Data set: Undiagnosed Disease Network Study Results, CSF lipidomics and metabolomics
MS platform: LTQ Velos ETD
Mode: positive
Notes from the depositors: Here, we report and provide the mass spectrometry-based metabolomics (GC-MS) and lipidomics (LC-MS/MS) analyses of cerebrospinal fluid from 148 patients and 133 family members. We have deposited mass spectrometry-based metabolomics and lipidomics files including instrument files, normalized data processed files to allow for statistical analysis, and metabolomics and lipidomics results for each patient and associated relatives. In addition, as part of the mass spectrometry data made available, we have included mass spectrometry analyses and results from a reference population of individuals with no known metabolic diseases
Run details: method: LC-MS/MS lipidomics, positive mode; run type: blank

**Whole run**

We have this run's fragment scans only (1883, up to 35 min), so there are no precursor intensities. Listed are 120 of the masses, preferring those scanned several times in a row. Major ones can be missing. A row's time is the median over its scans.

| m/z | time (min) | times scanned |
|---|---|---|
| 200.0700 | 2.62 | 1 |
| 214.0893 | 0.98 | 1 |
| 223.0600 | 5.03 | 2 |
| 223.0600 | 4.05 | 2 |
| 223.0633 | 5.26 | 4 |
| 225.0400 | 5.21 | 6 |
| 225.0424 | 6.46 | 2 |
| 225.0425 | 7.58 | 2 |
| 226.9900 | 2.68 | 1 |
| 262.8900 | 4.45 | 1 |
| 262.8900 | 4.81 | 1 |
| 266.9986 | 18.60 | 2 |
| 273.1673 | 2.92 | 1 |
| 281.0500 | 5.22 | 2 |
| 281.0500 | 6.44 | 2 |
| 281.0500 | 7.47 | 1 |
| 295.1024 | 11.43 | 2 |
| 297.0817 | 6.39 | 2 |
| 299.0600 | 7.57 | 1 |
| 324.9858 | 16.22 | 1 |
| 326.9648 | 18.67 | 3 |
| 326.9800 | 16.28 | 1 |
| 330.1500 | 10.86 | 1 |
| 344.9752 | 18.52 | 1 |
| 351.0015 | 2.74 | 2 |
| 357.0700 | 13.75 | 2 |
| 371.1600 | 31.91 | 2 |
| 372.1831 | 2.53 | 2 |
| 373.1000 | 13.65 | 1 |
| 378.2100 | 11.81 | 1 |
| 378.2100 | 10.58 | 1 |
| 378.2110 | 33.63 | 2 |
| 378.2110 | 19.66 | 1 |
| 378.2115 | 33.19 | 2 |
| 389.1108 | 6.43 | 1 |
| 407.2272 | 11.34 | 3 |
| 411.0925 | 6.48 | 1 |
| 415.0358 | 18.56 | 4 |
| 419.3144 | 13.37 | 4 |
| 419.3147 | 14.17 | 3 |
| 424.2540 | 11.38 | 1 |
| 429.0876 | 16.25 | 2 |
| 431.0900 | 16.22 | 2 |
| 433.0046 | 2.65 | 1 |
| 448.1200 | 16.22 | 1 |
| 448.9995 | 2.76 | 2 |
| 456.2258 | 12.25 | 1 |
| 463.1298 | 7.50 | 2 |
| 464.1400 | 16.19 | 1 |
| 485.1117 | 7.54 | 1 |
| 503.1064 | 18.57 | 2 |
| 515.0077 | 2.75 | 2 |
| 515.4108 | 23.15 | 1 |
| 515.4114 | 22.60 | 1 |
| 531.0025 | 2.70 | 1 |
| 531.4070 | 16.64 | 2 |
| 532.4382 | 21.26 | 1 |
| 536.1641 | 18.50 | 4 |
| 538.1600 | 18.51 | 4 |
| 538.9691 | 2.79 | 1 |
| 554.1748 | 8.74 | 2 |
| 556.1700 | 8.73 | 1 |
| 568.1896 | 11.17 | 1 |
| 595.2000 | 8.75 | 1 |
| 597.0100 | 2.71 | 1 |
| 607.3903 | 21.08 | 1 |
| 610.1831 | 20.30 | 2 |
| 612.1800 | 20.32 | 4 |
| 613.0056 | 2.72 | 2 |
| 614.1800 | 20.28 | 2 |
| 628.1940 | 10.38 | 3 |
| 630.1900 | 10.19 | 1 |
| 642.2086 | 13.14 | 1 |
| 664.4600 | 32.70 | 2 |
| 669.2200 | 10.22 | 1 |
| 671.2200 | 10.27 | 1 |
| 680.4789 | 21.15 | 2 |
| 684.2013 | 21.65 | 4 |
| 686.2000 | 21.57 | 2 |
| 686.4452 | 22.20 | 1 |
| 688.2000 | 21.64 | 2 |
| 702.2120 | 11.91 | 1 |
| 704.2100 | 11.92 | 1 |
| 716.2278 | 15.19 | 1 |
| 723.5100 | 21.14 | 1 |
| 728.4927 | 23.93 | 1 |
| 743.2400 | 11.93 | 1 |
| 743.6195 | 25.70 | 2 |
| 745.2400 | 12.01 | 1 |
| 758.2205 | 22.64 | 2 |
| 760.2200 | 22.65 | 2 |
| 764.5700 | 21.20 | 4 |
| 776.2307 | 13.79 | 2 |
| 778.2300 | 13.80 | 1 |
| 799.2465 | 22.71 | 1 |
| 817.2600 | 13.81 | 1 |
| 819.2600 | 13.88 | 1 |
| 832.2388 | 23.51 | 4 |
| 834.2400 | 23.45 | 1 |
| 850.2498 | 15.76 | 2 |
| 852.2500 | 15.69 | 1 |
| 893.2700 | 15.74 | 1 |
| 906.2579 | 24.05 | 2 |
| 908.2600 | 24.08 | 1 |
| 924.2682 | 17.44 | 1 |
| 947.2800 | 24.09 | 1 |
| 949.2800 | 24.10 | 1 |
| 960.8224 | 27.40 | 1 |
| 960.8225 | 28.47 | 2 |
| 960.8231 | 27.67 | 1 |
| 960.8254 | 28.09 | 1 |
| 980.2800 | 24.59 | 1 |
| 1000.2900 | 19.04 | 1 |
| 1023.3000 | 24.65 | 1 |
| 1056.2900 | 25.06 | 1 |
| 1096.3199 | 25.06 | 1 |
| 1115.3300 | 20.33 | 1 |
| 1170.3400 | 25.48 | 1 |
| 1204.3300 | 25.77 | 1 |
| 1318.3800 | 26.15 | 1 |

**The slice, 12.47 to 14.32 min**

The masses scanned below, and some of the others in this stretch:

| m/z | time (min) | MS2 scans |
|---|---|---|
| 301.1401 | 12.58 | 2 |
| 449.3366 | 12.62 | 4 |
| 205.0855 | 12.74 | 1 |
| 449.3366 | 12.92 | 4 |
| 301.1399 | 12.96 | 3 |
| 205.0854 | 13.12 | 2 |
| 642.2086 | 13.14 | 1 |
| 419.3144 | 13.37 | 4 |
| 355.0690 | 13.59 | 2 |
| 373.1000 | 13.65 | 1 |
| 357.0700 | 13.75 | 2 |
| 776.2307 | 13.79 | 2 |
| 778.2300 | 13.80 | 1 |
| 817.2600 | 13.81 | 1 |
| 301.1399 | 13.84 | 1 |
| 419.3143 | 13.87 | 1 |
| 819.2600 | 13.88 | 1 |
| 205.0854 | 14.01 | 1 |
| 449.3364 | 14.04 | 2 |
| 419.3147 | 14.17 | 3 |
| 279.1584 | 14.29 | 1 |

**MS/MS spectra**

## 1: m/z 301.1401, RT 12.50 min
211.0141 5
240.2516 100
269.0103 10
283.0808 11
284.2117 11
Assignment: Tentative composition C16H22NaO4+. This scan alone may not settle the call.

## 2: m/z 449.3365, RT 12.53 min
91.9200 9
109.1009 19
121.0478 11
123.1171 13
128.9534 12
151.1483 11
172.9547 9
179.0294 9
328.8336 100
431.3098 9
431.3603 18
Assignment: Tentative composition C26H45N2O4+. This scan alone may not settle the call.

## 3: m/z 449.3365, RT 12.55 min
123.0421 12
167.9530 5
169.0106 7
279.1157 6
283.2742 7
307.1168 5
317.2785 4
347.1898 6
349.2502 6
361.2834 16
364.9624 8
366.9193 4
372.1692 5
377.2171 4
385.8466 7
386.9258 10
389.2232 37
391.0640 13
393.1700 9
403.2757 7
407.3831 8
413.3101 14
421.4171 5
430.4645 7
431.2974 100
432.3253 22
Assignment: The ion is C26H45N2O4+. This scan alone may not settle the call. Much of the strong signal is not assigned to this ion.

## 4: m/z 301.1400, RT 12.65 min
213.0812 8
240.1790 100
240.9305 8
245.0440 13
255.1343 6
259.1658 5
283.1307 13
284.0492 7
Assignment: Tentative composition C13H21N2O6+.

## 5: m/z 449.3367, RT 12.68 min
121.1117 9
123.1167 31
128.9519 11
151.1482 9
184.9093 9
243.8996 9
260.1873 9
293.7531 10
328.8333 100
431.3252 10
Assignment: Tentative composition C26H45N2O4+. This scan alone may not settle the call.

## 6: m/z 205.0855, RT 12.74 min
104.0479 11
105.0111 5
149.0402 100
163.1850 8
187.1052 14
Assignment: Tentative composition C12H13O3+. This scan alone may not settle the call. Much of the strong signal is not assigned to this ion.

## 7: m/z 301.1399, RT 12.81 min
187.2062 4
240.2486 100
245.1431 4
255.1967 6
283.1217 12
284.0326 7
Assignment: Tentative composition C16H22NaO4+. This scan alone may not settle the call.

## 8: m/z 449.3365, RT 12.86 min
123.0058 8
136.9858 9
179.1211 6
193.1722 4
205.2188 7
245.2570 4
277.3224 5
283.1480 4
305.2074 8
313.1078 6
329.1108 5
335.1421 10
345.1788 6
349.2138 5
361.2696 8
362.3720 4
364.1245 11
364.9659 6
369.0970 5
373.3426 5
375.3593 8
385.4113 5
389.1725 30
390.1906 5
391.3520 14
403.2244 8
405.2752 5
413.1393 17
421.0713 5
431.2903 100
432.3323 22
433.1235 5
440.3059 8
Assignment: Tentative composition C26H45N2O4+. This scan alone may not settle the call. Much of the strong signal is not assigned to this ion.

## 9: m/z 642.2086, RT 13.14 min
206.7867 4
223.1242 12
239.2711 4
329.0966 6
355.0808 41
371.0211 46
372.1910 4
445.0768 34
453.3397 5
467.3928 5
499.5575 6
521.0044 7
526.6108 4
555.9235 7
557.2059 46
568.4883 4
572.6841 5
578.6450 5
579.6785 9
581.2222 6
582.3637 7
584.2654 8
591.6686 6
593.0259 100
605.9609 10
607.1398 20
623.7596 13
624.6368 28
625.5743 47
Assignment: Likely siloxane background ion. This scan alone may not settle the call. Estimated probability 0.93.

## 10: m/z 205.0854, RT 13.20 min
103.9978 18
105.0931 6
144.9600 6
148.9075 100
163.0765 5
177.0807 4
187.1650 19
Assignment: Tentative composition C12H13O3+. This scan alone may not settle the call. Much of the strong signal is not assigned to this ion.

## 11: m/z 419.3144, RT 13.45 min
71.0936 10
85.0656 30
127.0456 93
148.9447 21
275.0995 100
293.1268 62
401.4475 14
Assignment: Tentative composition C26H43O4+. This scan alone may not settle the call. Much of the strong signal is not assigned to this ion.

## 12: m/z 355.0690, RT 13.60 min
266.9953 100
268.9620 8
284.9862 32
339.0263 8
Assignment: Likely siloxane background ion. This scan alone may not settle the call. Estimated probability 0.93.

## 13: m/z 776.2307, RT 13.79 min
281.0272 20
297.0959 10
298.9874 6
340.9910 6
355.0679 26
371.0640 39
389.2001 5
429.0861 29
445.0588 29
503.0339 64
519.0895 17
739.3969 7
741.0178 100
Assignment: Likely siloxane background ion. This scan alone may not settle the call. Estimated probability 0.93.

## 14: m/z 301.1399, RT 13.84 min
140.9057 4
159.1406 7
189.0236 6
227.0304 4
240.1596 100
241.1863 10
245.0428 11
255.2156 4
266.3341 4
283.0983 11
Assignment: Tentative composition C16H22NaO4+. This ion alone may not settle the call.

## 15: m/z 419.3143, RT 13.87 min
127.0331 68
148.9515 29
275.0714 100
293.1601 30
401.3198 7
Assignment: Tentative composition C26H43O4+. This scan alone may not settle the call. Much of the strong signal is not assigned to this ion.

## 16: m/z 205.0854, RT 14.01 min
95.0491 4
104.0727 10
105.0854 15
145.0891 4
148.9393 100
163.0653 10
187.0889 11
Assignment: The ion is C12H13O3+. This scan alone may not settle the call. Much of the strong signal is not assigned to this ion.

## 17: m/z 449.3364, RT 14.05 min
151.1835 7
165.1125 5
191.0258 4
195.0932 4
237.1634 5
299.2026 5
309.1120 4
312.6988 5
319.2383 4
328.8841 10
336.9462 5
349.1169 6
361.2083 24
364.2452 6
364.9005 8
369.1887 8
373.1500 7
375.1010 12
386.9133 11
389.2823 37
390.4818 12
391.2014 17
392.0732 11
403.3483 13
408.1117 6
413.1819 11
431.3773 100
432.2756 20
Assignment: Tentative composition C26H45N2O4+. This scan alone may not settle the call. Much of the strong signal is not assigned to this ion.

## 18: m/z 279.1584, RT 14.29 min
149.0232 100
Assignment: Ion C16H23O4+, likely [M+H]+ of C16H22O4; structure open. Estimated probability 0.79. Likely class: Benzene and substituted derivatives.
Chance of each structure for C16H22O4 [M+H]+:
- Diisobutyl phthalate, CC(C)COC(=O)c1ccccc1C(=O)OCC(C)C: 0.26
- Dibutyl phthalate, CCCCOC(=O)c1ccccc1C(=O)OCCCC: 0.05
- Octyl hydrogen phthalate, CCCCCCCCOC(=O)c1ccccc1C(=O)O: 0.05
- other: 0.64
Peaks:
- 149.0232 = C8H5O3+

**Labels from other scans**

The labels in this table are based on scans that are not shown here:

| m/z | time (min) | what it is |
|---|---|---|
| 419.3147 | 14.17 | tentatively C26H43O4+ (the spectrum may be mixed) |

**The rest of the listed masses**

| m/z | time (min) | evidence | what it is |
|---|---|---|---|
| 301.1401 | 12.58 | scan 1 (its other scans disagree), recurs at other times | tentatively C16H22NaO4+ (perhaps background, or a peak's tail) |
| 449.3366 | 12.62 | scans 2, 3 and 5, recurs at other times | tentatively C26H45N2O4+ (perhaps background, or a peak's tail) |
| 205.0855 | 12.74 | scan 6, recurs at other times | tentatively C12H13O3+ (the spectrum may be mixed) (perhaps background, or a peak's tail) |
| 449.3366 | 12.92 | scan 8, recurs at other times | tentatively C26H45N2O4+ (the spectrum may be mixed) (perhaps background, or a peak's tail) |
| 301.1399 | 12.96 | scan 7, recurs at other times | tentatively C16H22NaO4+ (perhaps background, or a peak's tail) |
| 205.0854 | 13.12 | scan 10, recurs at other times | tentatively C12H13O3+ (the spectrum may be mixed) (perhaps background, or a peak's tail) |
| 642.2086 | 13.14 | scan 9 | probably a siloxane background ion |
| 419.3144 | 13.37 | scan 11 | tentatively C26H43O4+ (the spectrum may be mixed) |
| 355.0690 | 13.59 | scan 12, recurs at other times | probably a siloxane background ion (perhaps background, or a peak's tail) |
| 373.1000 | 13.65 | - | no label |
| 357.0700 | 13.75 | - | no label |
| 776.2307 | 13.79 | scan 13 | probably a siloxane background ion |
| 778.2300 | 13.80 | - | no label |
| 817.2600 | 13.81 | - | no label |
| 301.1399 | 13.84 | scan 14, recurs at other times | tentatively C16H22NaO4+ (perhaps background, or a peak's tail) |
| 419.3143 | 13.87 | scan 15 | tentatively C26H43O4+ (the spectrum may be mixed) |
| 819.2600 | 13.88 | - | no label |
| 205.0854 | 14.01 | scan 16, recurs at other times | probably C12H13O3+ (the spectrum may be mixed) (perhaps background, or a peak's tail) |
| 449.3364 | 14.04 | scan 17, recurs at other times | tentatively C26H45N2O4+ (the spectrum may be mixed) (perhaps background, or a peak's tail) |
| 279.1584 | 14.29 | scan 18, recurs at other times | probably C16H22O4 [M+H]+ (perhaps background, or a peak's tail) |